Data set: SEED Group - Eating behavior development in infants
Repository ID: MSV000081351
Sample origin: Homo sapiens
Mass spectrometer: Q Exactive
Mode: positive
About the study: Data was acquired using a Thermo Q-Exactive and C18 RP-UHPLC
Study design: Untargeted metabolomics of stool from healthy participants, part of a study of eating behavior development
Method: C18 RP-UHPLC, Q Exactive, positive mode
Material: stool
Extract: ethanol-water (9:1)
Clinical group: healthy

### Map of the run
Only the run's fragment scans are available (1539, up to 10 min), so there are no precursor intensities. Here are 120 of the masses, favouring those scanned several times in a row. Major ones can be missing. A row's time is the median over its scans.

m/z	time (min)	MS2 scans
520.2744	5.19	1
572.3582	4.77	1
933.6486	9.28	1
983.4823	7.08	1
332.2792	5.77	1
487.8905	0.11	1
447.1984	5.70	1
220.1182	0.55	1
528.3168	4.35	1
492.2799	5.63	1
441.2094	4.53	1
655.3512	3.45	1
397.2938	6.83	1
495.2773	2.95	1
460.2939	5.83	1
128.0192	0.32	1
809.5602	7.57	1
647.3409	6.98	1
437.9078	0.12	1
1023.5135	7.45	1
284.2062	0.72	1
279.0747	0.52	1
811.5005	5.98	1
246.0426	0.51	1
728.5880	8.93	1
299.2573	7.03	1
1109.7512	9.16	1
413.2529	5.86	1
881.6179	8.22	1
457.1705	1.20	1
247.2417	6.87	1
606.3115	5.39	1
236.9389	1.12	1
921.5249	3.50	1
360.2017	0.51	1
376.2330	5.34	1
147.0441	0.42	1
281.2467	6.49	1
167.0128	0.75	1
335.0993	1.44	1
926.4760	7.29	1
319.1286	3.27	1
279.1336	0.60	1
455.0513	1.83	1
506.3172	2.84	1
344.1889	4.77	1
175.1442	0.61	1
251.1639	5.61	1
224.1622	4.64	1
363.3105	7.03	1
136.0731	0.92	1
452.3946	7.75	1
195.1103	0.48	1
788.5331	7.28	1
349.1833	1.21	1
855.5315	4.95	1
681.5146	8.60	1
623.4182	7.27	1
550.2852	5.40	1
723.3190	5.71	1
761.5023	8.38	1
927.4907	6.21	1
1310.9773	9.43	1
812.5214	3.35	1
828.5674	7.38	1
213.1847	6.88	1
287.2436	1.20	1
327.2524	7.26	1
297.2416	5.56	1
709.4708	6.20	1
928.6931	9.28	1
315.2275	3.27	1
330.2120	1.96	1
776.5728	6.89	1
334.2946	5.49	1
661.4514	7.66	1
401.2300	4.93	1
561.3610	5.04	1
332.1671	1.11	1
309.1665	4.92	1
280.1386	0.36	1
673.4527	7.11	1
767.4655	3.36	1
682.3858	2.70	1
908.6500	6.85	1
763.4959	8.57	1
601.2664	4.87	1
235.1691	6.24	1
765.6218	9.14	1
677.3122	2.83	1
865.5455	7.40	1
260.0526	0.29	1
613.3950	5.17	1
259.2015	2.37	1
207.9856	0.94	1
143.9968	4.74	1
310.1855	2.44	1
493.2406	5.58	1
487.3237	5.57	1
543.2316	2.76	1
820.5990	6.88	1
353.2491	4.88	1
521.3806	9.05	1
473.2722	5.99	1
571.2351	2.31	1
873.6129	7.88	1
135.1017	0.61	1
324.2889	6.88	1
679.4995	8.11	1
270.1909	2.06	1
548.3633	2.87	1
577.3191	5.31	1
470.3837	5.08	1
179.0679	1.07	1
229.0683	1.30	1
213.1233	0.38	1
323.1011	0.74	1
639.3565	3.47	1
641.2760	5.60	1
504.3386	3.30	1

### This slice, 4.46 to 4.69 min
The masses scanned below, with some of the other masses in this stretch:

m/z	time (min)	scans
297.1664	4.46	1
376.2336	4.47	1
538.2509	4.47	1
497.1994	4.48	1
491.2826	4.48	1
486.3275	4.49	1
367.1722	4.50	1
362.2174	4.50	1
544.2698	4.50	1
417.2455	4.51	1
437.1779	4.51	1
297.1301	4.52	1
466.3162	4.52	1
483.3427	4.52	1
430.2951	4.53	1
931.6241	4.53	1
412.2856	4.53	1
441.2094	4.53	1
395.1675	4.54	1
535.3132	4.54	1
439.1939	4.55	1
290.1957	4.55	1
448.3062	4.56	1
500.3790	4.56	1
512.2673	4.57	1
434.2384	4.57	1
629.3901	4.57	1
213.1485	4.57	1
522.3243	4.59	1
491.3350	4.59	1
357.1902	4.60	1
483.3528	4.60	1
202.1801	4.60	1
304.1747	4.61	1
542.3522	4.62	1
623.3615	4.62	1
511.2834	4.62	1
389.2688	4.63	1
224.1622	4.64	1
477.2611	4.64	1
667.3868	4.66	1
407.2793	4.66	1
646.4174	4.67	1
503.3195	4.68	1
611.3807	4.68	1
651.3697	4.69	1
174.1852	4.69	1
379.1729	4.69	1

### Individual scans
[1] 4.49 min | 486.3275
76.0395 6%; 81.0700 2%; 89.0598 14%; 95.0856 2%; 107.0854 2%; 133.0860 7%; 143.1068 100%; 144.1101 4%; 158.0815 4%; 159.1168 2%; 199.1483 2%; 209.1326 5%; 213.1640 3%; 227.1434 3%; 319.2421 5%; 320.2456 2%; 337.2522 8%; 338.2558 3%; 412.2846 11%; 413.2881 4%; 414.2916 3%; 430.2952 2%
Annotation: Ion C22H48NO10+, likely [M+NH4]+ of C22H44O10; structure open.
Annotated peaks: 209.1326: C16H17+; 143.1068: C8H15O2+; 89.0598: C4H9O2+
Chance of each structure for C22H44O10 [M+NH4]+: 53% CCCCCC(=O)OCCOCCOCCOCCOCCOCCOCCOCCO; 47% none of these

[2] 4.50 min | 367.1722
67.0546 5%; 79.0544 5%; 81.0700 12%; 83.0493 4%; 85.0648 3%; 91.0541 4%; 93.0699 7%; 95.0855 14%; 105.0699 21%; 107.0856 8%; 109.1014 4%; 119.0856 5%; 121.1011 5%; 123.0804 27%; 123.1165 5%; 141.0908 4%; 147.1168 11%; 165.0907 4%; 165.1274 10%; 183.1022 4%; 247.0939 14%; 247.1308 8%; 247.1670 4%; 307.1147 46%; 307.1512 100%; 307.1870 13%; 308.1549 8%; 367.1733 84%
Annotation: Ion C17H28NaO7+, likely [M+Na]+ of C17H28O7; structure open.
Annotated peaks: 367.1733: precursor; 307.1512: C15H24NaO5+ loss of C2H4O2; 307.1147: C14H20NaO6+ loss of C3H8O; 247.1670: C14H24NaO2+; 247.1308: C13H20NaO3+; 247.0939: C12H16NaO4+; 165.1274: C11H17O+; 165.0907: C10H13O2+; 147.1168: C11H15+; 123.1165: C9H15+; 123.0804: C8H11O+; 121.1011: C9H13+; 119.0856: C9H11+; 107.0856: C8H11+; 105.0699: C8H9+; 95.0855: C7H11+; 93.0699: C7H9+; 81.0700: C6H9+; 79.0544: C6H7+; 67.0546: C5H7+

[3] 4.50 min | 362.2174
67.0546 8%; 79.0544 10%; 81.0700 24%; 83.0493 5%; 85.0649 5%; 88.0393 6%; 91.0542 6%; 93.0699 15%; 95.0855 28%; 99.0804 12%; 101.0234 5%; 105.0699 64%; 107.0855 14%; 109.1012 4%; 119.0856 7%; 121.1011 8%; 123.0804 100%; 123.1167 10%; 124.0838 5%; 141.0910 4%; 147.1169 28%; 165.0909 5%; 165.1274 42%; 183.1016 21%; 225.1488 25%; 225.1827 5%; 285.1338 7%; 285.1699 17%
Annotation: Appears at about the same time as scan 2, and the two masses fit one molecule, C17H28O7, as [M+Na]+ there and [M+NH4]+ here. That would make the ion C17H32NO7+.
Annotated peaks: 285.1699: C15H25O5+ loss of C2H7NO2; 285.1338: C14H21O6+; 225.1488: C13H21O3+; 183.1016: C10H15O3+; 165.1274: C11H17O+; 165.0909: C10H13O2+; 147.1169: C11H15+; 141.0910: C8H13O2+; 123.1167: C9H15+; 123.0804: C8H11O+; 121.1011: C9H13+; 119.0856: C9H11+; 109.1012: C8H13+; 107.0855: C8H11+; 105.0699: C8H9+; 101.0234: C4H5O3+; 99.0804: C6H11O+; 95.0855: C7H11+; 93.0699: C7H9+; 91.0542: C7H7+; 85.0649: C5H9O+; 83.0493: C5H7O+; 81.0700: C6H9+; 79.0544: C6H7+; 67.0546: C5H7+

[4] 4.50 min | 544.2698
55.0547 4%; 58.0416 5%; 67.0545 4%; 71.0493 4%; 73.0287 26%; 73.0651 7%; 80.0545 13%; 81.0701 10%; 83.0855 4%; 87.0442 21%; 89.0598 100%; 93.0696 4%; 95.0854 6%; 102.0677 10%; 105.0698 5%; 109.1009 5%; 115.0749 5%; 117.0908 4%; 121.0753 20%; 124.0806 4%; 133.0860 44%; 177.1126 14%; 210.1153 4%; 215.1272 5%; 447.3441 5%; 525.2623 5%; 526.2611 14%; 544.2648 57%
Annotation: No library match. Formula: undetermined. Neutral losses: H2O to 526.2611. Low-mass fragments fit 109.1009 C8H13+, 95.0854 C7H11+, 89.0598 C4H9O2+, 87.0442 C4H7O2+, 81.0701 C6H9+, 73.0651 C4H9O+, 73.0287 C3H5O2+. Commonly read as 89.0598 (polyethylene glycol unit), though other structures fit.

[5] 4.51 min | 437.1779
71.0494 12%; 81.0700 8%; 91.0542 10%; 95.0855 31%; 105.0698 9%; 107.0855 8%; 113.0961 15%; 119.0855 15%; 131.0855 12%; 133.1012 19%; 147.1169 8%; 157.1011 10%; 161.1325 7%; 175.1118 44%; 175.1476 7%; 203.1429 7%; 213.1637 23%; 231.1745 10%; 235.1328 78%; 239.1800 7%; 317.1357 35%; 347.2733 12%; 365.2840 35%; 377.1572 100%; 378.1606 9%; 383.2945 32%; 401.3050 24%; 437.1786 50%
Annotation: Ion C20H30NaO9+, likely [M+Na]+ of C20H30O9; structure open.
Annotated peaks: 437.1786: precursor; 377.1572: C18H26NaO7+ loss of C2H4O2; 317.1357: C16H22NaO5+; 239.1800: C18H23+; 235.1328: C14H19O3+; 231.1745: C16H23O+; 213.1637: C16H21+; 203.1429: C14H19O+; 175.1476: C13H19+; 175.1118: C12H15O+; 161.1325: C12H17+; 157.1011: C12H13+; 147.1169: C11H15+; 131.0855: C10H11+; 119.0855: C9H11+; 113.0961: C7H13O+; 107.0855: C8H11+; 105.0698: C8H9+; 95.0855: C7H11+; 91.0542: C7H7+; 81.0700: C6H9+; 71.0494: C4H7O+
Chance of each structure for C20H30O9 [M+Na]+: 10% CC(=O)OC(C)CC(CC(CC1CC2CC(CC(=O)O2)O1)OC(C)=O)OC(C)=O (in silico); 8% C=C(CCOC(C)=O)CC1CC(OC(C)=O)C(OC(C)=O)C(CCOC(C)=O)O1; 82% none of these

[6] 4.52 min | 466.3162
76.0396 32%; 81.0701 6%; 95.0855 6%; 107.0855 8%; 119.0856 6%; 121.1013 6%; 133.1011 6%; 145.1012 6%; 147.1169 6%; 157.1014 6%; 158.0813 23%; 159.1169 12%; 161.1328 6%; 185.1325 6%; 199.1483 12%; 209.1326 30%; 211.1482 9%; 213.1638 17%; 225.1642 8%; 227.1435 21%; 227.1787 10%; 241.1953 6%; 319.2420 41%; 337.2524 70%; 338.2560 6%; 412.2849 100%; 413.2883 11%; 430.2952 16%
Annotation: [M+H]+ of glycocholic acid (C26H43NO6); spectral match. CC(CCC(=O)NCC(=O)O)C1CCC2C3C(O)CC4CC(O)CCC4(C)C3CC(O)C12C.
Annotated peaks: 430.2952: C26H40NO4+ loss of 2 H2O; 412.2849: C26H38NO3+ loss of 3 H2O; 337.2524: C24H33O+; 319.2420: C24H31+; 241.1953: C18H25+; 227.1787: C17H23+; 227.1435: C16H19O+; 225.1642: C17H21+; 213.1638: C16H21+; 211.1482: C16H19+; 209.1326: C16H17+; 199.1483: C15H19+; 185.1325: C14H17+; 161.1328: C12H17+; 159.1169: C12H15+; 158.0813: C7H12NO3+; 157.1014: C12H13+; 147.1169: C11H15+; 145.1012: C11H13+; 121.1013: C9H13+; 119.0856: C9H11+; 107.0855: C8H11+; 95.0855: C7H11+; 81.0701: C6H9+; 76.0396: C2H6NO2+

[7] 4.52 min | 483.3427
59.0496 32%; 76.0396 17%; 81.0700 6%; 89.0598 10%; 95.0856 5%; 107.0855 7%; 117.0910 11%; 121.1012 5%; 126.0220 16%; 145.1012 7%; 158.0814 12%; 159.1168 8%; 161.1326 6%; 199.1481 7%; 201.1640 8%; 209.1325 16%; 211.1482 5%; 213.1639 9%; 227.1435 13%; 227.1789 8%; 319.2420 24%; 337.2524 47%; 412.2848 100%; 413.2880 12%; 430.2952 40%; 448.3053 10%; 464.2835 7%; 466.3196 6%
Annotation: Elutes with scan 6, and the two masses fit one molecule, C26H43NO6, as [M+H]+ there and [M+NH4]+ here. Tentative: glycocholic acid (C26H43NO6, [M+NH4]+), CC(CCC(=O)NCC(=O)O)C1CCC2C3C(O)CC4CC(O)CCC4(C)C3CC(O)C12C, or a close isomer.
Annotated peaks: 430.2952: C26H40NO4+ loss of 2 H2O + NH3; 412.2848: C26H38NO3+; 337.2524: C24H33O+; 319.2420: C24H31+; 227.1789: C17H23+; 227.1435: C16H19O+; 213.1639: C16H21+; 211.1482: C16H19+; 209.1325: C16H17+; 201.1640: C15H21+; 199.1481: C15H19+; 161.1326: C12H17+; 159.1168: C12H15+; 158.0814: C7H12NO3+; 145.1012: C11H13+; 121.1012: C9H13+; 107.0855: C8H11+; 95.0856: C7H11+; 81.0700: C6H9+; 76.0396: C2H6NO2+

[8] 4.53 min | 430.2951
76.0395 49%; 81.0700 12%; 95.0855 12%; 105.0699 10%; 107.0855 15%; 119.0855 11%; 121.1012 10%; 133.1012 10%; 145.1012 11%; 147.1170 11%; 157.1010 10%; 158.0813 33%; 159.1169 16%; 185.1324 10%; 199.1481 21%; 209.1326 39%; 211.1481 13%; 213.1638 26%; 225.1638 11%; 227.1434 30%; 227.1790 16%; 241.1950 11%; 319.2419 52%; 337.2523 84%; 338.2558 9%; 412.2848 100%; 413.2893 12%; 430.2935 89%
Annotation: Appears at about the same time as scan 6, and the two masses fit one molecule, C26H43NO6, as [M+H]+ there and [M+H-2H2O]+ here. That would make the ion C26H40NO4+.
Annotated peaks: 430.2935: precursor; 412.2848: C26H38NO3+ loss of H2O; 337.2523: C24H33O+ loss of C2H7NO3; 319.2419: C24H31+; 241.1950: C18H25+; 227.1790: C17H23+; 227.1434: C16H19O+; 225.1638: C17H21+; 213.1638: C16H21+; 211.1481: C16H19+; 209.1326: C16H17+; 199.1481: C15H19+; 185.1324: C14H17+; 159.1169: C12H15+; 158.0813: C7H12NO3+; 157.1010: C12H13+; 147.1170: C11H15+; 145.1012: C11H13+; 121.1012: C9H13+; 119.0855: C9H11+; 107.0855: C8H11+; 105.0699: C8H9+; 95.0855: C7H11+; 81.0700: C6H9+; 76.0395: C2H6NO2+

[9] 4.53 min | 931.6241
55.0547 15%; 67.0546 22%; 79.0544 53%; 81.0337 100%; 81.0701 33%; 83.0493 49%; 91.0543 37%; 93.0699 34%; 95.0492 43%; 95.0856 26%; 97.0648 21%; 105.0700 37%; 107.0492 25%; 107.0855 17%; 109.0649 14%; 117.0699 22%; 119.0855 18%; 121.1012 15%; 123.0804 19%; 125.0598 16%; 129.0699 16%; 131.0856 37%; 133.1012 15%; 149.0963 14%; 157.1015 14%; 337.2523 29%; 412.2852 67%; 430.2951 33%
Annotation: Comes out with scan 6, and the two masses fit one molecule, C26H43NO6, as [M+H]+ there and [2M+H]+ here. The ion is then C52H87N2O12+.
Annotated peaks: 430.2951: C26H40NO4+; 412.2852: C26H38NO3+; 337.2523: C24H33O+; 157.1015: C12H13+; 149.0963: C10H13O+; 131.0856: C10H11+; 129.0699: C10H9+; 125.0598: C7H9O2+; 123.0804: C8H11O+; 121.1012: C9H13+; 119.0855: C9H11+; 117.0699: C9H9+; 109.0649: C7H9O+; 107.0855: C8H11+; 107.0492: C7H7O+; 105.0700: C8H9+; 97.0648: C6H9O+; 95.0856: C7H11+; 95.0492: C6H7O+; 93.0699: C7H9+; 91.0543: C7H7+; 83.0493: C5H7O+; 81.0701: C6H9+; 81.0337: C5H5O+; 79.0544: C6H7+; 67.0546: C5H7+; 55.0547: C4H7+
Chance of each structure for C26H43NO6 [2M+H]+: 8% glycocholic acid, CC(CCC(=O)NCC(=O)O)C1CCC2C3C(O)CC4CC(O)CCC4(C)C3CC(O)C12C; 5% glycohyocholic acid, CC(CCC(=O)NCC(=O)O)C1CCC2C3C(O)C(O)C4CC(O)CCC4(C)C3CCC12C; 87% none of these

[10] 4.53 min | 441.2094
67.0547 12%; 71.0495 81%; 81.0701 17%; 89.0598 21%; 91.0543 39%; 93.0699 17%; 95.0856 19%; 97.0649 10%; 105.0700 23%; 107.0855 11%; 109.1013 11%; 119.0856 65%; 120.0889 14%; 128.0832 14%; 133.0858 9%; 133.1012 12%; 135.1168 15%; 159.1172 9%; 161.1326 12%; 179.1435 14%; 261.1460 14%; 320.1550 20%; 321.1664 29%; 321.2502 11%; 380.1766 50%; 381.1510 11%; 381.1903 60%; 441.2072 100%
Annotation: Ion C20H34NaO9+, likely [M+Na]+ of C20H34O9; structure open.
Annotated peaks: 441.2072: precursor; 381.1903: C20H29O7+; 381.1510: C17H26NaO8+ loss of C3H8O; 321.1664: C16H26NaO5+; 261.1460: C14H22NaO3+; 179.1435: C12H19O+; 161.1326: C12H17+; 159.1172: C12H15+; 135.1168: C10H15+; 119.0856: C9H11+; 109.1013: C8H13+; 107.0855: C8H11+; 105.0700: C8H9+; 97.0649: C6H9O+; 95.0856: C7H11+; 93.0699: C7H9+; 91.0543: C7H7+; 89.0598: C4H9O2+; 81.0701: C6H9+; 71.0495: C4H7O+; 67.0547: C5H7+

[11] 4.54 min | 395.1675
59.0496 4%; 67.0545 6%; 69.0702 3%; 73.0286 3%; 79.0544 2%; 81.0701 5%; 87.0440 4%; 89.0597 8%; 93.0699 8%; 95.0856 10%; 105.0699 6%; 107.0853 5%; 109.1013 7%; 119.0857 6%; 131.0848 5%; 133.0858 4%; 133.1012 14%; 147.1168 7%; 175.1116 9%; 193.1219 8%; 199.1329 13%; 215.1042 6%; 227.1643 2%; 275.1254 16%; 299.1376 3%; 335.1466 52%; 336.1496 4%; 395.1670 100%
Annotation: Ion C18H28NaO8+, likely [M+Na]+ of C18H28O8; structure open.
Annotated peaks: 395.1670: precursor; 335.1466: C16H24NaO6+ loss of C2H4O2; 275.1254: C14H20NaO4+; 227.1643: C13H23O3+; 215.1042: C12H16NaO2+; 199.1329: C11H19O3+; 193.1219: C12H17O2+; 175.1116: C12H15O+; 147.1168: C11H15+; 131.0848: C10H11+; 119.0857: C9H11+; 109.1013: C8H13+; 107.0853: C8H11+; 105.0699: C8H9+; 95.0856: C7H11+; 93.0699: C7H9+; 89.0597: C4H9O2+; 87.0440: C4H7O2+; 81.0701: C6H9+; 79.0544: C6H7+; 73.0286: C3H5O2+; 69.0702: C5H9+; 67.0545: C5H7+; 59.0496: C3H7O+
Chance of each structure for C18H28O8 [M+Na]+: 6% CC(=O)OC(C)CC(CC(CC1CCCC(=O)O1)OC(C)=O)OC(C)=O (in silico); 4% CC(=O)OC(C)C(OC(C)=O)C(OC(C)=O)C1(C)OC(=O)CCC1(C)C; 90% none of these

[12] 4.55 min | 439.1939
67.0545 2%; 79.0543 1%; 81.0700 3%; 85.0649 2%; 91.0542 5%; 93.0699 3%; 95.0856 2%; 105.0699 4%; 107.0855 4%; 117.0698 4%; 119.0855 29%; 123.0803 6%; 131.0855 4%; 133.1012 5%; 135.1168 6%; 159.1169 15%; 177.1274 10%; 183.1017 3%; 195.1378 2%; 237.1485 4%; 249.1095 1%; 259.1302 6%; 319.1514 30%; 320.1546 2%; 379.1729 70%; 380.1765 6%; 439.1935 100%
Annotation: Ion C20H32NaO9+, likely [M+Na]+ of C20H32O9; structure open.
Annotated peaks: 439.1935: precursor; 379.1729: C18H28NaO7+ loss of C2H4O2; 319.1514: C16H24NaO5+; 259.1302: C14H20NaO3+; 237.1485: C14H21O3+; 183.1017: C10H15O3+; 177.1274: C12H17O+; 159.1169: C12H15+; 135.1168: C10H15+; 131.0855: C10H11+; 123.0803: C8H11O+; 119.0855: C9H11+; 117.0698: C9H9+; 107.0855: C8H11+; 105.0699: C8H9+; 93.0699: C7H9+; 91.0542: C7H7+; 81.0700: C6H9+

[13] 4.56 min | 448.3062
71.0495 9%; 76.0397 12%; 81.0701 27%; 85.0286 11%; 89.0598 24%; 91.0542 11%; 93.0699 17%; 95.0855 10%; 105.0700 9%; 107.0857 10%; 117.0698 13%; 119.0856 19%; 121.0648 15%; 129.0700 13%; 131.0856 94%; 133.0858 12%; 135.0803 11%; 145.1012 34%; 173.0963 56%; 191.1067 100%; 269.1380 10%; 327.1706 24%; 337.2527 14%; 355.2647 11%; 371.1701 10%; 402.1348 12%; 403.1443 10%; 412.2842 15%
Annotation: Ion formula C26H42NO5+; adduct and structure open.
Annotated peaks: 412.2842: C26H38NO3+ loss of 2 H2O; 355.2647: C24H35O2+ loss of C2H7NO3; 337.2527: C24H33O+; 269.1380: C14H21O5+; 191.1067: C12H15O2+; 173.0963: C12H13O+; 145.1012: C11H13+; 135.0803: C9H11O+; 131.0856: C10H11+; 129.0700: C10H9+; 121.0648: C8H9O+; 119.0856: C9H11+; 117.0698: C9H9+; 107.0857: C8H11+; 105.0700: C8H9+; 95.0855: C7H11+; 93.0699: C7H9+; 91.0542: C7H7+; 85.0286: C4H5O2+; 81.0701: C6H9+; 76.0397: C2H6NO2+; 71.0495: C4H7O+

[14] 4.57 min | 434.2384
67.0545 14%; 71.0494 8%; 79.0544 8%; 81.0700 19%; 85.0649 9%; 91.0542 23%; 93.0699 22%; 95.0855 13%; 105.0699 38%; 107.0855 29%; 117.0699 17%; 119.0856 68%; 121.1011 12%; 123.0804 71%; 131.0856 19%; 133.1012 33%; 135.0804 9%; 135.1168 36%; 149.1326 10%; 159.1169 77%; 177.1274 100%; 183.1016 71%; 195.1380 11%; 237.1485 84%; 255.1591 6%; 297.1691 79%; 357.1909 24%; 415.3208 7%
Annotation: Elutes with scan 12, and together they fit one molecule, C20H32O9, as [M+Na]+ there and [M+NH4]+ here. So this ion is probably C20H36NO9+.
Annotated peaks: 357.1909: C18H29O7+ loss of C2H7NO2; 297.1691: C16H25O5+; 255.1591: C14H23O4+; 237.1485: C14H21O3+; 195.1380: C12H19O2+; 183.1016: C10H15O3+; 177.1274: C12H17O+; 159.1169: C12H15+; 149.1326: C11H17+; 135.1168: C10H15+; 135.0804: C9H11O+; 131.0856: C10H11+; 123.0804: C8H11O+; 121.1011: C9H13+; 119.0856: C9H11+; 117.0699: C9H9+; 107.0855: C8H11+; 105.0699: C8H9+; 95.0855: C7H11+; 93.0699: C7H9+; 91.0542: C7H7+; 85.0649: C5H9O+; 81.0700: C6H9+; 79.0544: C6H7+; 71.0494: C4H7O+; 67.0545: C5H7+

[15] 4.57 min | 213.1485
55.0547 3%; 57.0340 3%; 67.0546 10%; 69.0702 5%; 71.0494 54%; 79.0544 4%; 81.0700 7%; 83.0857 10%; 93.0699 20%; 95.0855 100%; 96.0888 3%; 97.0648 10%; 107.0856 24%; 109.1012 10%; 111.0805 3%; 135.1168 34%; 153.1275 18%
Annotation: Ion formula C12H21O3+; adduct and structure open.
Annotated peaks: 153.1275: C10H17O+ loss of C2H4O2; 135.1168: C10H15+ loss of C2H6O3; 109.1012: C8H13+; 107.0856: C8H11+; 97.0648: C6H9O+; 95.0855: C7H11+; 93.0699: C7H9+; 83.0857: C6H11+; 81.0700: C6H9+; 71.0494: C4H7O+; 69.0702: C5H9+; 67.0546: C5H7+

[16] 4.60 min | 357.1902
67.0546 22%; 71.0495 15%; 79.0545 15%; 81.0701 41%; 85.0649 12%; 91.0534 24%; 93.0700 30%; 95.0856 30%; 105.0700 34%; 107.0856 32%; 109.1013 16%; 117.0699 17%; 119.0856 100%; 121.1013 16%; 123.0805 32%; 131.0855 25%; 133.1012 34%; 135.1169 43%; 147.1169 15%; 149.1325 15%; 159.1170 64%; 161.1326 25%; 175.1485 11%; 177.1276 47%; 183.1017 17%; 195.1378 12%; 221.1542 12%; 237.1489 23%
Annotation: Ion formula C18H29O7+; adduct and structure open.
Annotated peaks: 237.1489: C14H21O3+; 221.1542: C14H21O2+; 195.1378: C12H19O2+; 183.1017: C10H15O3+; 177.1276: C12H17O+; 175.1485: C13H19+; 161.1326: C12H17+; 159.1170: C12H15+; 149.1325: C11H17+; 147.1169: C11H15+; 135.1169: C10H15+; 131.0855: C10H11+; 123.0805: C8H11O+; 121.1013: C9H13+; 119.0856: C9H11+; 117.0699: C9H9+; 109.1013: C8H13+; 107.0856: C8H11+; 105.0700: C8H9+; 95.0856: C7H11+; 93.0700: C7H9+; 91.0534: C7H7+; 85.0649: C5H9O+; 81.0701: C6H9+; 79.0545: C6H7+; 71.0495: C4H7O+; 67.0546: C5H7+

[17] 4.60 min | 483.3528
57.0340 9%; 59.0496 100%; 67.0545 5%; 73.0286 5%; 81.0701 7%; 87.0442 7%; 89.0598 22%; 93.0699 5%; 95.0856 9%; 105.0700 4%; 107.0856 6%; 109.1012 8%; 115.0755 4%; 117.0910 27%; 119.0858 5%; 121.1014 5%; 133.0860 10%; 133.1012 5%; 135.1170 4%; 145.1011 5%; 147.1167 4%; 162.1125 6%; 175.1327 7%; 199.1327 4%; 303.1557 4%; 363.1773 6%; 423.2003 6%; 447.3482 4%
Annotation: Likely PPG (8), CC(O)COC(C)COC(C)COC(C)COC(C)COC(C)COC(C)COC(C)CO or a close isomer (C24H50O9, [M+H]+).
Annotated peaks: 175.1327: C9H19O3+; 147.1167: C11H15+; 145.1011: C11H13+; 135.1170: C10H15+; 121.1014: C9H13+; 119.0858: C9H11+; 117.0910: C6H13O2+; 115.0755: C6H11O2+; 109.1012: C8H13+; 107.0856: C8H11+; 105.0700: C8H9+; 95.0856: C7H11+; 93.0699: C7H9+; 89.0598: C4H9O2+; 87.0442: C4H7O2+; 81.0701: C6H9+; 73.0286: C3H5O2+; 67.0545: C5H7+; 59.0496: C3H7O+; 57.0340: C3H5O+
Chance of each structure for C24H50O9 [M+H]+: 43% PPG (8), CC(O)COC(C)COC(C)COC(C)COC(C)COC(C)COC(C)COC(C)CO; 5% CC(O)COC(C)COC(C)COC(C)COCC(C)OCC(C)OCC(C)OCC(C)O; 4% OCCCOCCCOCCCOCCCOCCCOCCCOCCCOCCCO; 3% CC(O)COCC(C)OC(C)(C)OC(C)COCC(C)OC(C)(C)OC(C)COCC(C)O; 45% none of these

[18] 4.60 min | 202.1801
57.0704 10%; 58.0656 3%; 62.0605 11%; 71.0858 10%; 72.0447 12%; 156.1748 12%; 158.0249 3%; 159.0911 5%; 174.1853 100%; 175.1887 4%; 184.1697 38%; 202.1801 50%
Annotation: Ion C11H24NO2+, likely [M+H]+ of C11H23NO2; structure open. Class: Carboxylic acids and derivatives.
Annotated peaks: 202.1801: precursor; 184.1697: C11H22NO+ loss of H2O; 174.1853: C10H24NO+ loss of CO; 156.1748: C10H22N+ loss of CH2O2; 72.0447: C3H6NO+; 71.0858: C5H11+; 62.0605: C2H8NO+; 57.0704: C4H9+
Chance of each structure for C11H23NO2 [M+H]+: 19% CCCCCCCCN(C=O)CCO (in silico); 81% none of these

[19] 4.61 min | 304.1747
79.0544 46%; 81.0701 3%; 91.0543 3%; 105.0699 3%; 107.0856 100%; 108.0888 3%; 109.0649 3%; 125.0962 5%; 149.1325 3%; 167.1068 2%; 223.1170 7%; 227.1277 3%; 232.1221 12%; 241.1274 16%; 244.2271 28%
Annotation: Ion C14H26NO6+, likely [M+NH4]+ of C14H22O6; structure open.
Annotated peaks: 223.1170: C9H19O6+ loss of C5H7N; 125.0962: C8H13O+; 107.0856: C8H11+; 79.0544: C6H7+

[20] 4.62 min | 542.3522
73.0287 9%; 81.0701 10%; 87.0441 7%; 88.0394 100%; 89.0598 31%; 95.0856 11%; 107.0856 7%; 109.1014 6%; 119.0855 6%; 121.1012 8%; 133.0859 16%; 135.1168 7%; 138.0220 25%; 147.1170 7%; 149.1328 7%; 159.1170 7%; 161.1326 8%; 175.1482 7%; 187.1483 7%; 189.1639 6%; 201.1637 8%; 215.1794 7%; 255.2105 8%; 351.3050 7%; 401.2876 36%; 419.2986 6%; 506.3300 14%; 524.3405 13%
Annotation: Ion C29H52NO6S+, likely [M+H]+ of C29H51NO6S; structure open.
Annotated peaks: 524.3405: C29H50NO5S+ loss of H2O; 506.3300: C29H48NO4S+ loss of 2 H2O; 419.2986: C26H43O2S+; 401.2876: C26H41OS+; 351.3050: C26H39+; 255.2105: C19H27+; 215.1794: C16H23+; 201.1637: C15H21+; 189.1639: C14H21+; 187.1483: C14H19+; 175.1482: C13H19+; 161.1326: C12H17+; 159.1170: C12H15+; 149.1328: C11H17+; 147.1170: C11H15+; 138.0220: C3H8NO3S+; 135.1168: C10H15+; 121.1012: C9H13+; 119.0855: C9H11+; 109.1014: C8H13+; 107.0856: C8H11+; 95.0856: C7H11+; 88.0394: C3H6NO2+; 87.0441: C4H7O2+; 81.0701: C6H9+; 73.0287: C3H5O2+

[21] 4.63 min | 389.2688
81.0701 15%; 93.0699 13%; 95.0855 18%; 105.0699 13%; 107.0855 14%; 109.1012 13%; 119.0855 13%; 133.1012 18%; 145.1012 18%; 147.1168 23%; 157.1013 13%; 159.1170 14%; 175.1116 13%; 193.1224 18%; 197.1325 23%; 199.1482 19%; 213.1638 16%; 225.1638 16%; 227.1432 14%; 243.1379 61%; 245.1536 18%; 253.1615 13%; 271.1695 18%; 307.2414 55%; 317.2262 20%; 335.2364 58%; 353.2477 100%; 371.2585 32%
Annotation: Ion formula C24H37O4+; adduct and structure open. Class: Steroids and steroid derivatives.
Annotated peaks: 371.2585: C24H35O3+ loss of H2O; 353.2477: C24H33O2+ loss of 2 H2O; 335.2364: C24H31O+ loss of 3 H2O; 317.2262: C24H29+; 307.2414: C23H31+; 271.1695: C18H23O2+; 245.1536: C16H21O2+; 243.1379: C16H19O2+; 227.1432: C16H19O+; 225.1638: C17H21+; 213.1638: C16H21+; 199.1482: C15H19+; 197.1325: C15H17+; 193.1224: C12H17O2+; 175.1116: C12H15O+; 159.1170: C12H15+; 157.1013: C12H13+; 147.1168: C11H15+; 145.1012: C11H13+; 119.0855: C9H11+; 109.1012: C8H13+; 107.0855: C8H11+; 105.0699: C8H9+; 95.0855: C7H11+; 93.0699: C7H9+; 81.0701: C6H9+

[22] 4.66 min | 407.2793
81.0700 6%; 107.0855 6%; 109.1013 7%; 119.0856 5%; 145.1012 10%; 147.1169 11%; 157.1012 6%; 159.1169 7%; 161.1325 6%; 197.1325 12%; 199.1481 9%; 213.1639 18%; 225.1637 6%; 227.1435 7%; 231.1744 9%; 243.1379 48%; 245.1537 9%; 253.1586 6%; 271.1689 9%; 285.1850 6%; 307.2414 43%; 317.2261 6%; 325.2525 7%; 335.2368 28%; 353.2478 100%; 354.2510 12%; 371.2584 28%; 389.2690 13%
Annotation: [M+H]+ of 3-alpha-7-beta-12-keto (C24H38O5); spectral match. CC(CCC(=O)O)C1CCC2C3C(O)CC4CC(O)CCC4(C)C3CC(=O)C12C.
Annotated peaks: 389.2690: C24H37O4+ loss of H2O; 371.2584: C24H35O3+ loss of 2 H2O; 353.2478: C24H33O2+ loss of 3 H2O; 335.2368: C24H31O+; 325.2525: C23H33O+; 317.2261: C24H29+; 307.2414: C23H31+; 245.1537: C16H21O2+; 231.1744: C16H23O+; 213.1639: C16H21+; 199.1481: C15H19+; 197.1325: C15H17+; 161.1325: C12H17+; 159.1169: C12H15+; 157.1012: C12H13+; 147.1169: C11H15+; 145.1012: C11H13+; 119.0856: C9H11+; 109.1013: C8H13+; 107.0855: C8H11+; 81.0700: C6H9+

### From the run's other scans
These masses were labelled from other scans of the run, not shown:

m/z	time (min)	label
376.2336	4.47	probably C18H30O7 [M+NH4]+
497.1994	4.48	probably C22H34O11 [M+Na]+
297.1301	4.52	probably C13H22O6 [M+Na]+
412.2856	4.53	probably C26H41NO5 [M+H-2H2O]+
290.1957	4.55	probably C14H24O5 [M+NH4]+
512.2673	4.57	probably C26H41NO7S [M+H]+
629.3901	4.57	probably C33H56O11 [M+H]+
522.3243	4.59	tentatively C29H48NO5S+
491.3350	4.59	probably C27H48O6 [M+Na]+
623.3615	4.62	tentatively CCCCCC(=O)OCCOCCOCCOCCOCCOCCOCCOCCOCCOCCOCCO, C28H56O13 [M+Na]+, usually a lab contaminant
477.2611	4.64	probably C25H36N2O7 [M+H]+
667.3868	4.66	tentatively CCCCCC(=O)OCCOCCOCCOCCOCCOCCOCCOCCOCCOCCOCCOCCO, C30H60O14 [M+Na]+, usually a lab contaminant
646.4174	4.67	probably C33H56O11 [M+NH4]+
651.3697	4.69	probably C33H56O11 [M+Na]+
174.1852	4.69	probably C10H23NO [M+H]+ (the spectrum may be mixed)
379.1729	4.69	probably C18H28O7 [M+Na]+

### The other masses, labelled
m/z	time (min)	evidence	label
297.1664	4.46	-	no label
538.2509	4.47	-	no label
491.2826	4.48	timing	probably [M+Na]+ of the molecule that gives 486.3275 (C22H44O10)
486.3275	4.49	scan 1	probably C22H44O10 [M+NH4]+
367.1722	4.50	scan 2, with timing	probably [M+Na]+ of the molecule that gives 362.2174 (C17H28O7)
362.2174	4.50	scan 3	probably C17H28O7 [M+NH4]+
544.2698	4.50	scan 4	no label
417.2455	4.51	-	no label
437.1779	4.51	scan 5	probably C20H30O9 [M+Na]+
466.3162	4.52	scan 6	putatively glycocholic acid, C26H43NO6 [M+H]+
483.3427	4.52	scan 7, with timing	probably [M+NH4]+ of the molecule that gives 466.3162 (putatively glycocholic acid)
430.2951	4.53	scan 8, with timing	probably [M+H-2H2O]+ of the molecule that gives 466.3162 (putatively glycocholic acid)
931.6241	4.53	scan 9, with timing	probably [2M+H]+ of the molecule that gives 466.3162 (putatively glycocholic acid)
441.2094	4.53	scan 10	probably C20H34O9 [M+Na]+
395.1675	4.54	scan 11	probably C18H28O8 [M+Na]+
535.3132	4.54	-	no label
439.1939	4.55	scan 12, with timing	probably [M+Na]+ of the molecule that gives 434.2384 (C20H32O9)
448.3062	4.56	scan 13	C26H42NO5+
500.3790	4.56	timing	probably [M+NH4]+ of the molecule that gives 483.3528 (likely PPG (8) or an isomer), usually a lab contaminant
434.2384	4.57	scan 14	probably C20H32O9 [M+NH4]+
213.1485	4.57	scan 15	C12H21O3+
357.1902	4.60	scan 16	C18H29O7+
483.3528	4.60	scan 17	likely PPG (8) or an isomer, C24H50O9 [M+H]+, usually a lab contaminant
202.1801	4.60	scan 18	probably C11H23NO2 [M+H]+
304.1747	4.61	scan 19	probably C14H22O6 [M+NH4]+
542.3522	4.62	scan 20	probably C29H51NO6S [M+H]+
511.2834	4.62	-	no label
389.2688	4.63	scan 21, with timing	probably [M+H-H2O]+ of the molecule that gives 407.2793 (putatively 3-alpha-7-beta-12-keto)
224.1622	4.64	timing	probably [M+Na]+ of the molecule that gives 202.1801 (C11H23NO2)
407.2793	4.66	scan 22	putatively 3-alpha-7-beta-12-keto, C24H38O5 [M+H]+
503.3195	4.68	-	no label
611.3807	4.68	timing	probably [M+H-H2O]+ of the molecule that gives 646.4174 (C33H56O11)

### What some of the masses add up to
- At 4.49 min, 2 masses probably come from one molecule, C22H44O10: 486.3275 [M+NH4]+ and 491.2826 [M+Na]+.
- At 4.50 min, 2 masses probably come from one molecule, C17H28O7: 362.2174 [M+NH4]+ and 367.1722 [M+Na]+.
- At 4.52 min, 4 masses probably come from one molecule, putatively glycocholic acid (C26H43NO6): 466.3162 [M+H]+, 483.3427 [M+NH4]+, 430.2951 [M+H-2H2O]+ and 931.6241 [2M+H]+.
- At 4.57 min, 2 masses probably come from one molecule, C20H32O9: 434.2384 [M+NH4]+ and 439.1939 [M+Na]+.
- At 4.60 min, 2 masses probably come from one molecule, likely PPG (8) or an isomer (C24H50O9), usually a lab contaminant: 483.3528 [M+H]+ and 500.3790 [M+NH4]+.
- At 4.60 min, 2 masses probably come from one molecule, C11H23NO2: 202.1801 [M+H]+ and 224.1622 [M+Na]+.
- At 4.66 min, 2 masses probably come from one molecule, putatively 3-alpha-7-beta-12-keto (C24H38O5): 407.2793 [M+H]+ and 389.2688 [M+H-H2O]+.
- At 4.67 min, 2 masses probably come from one molecule, C33H56O11: 646.4174 [M+NH4]+ and 611.3807 [M+H-H2O]+.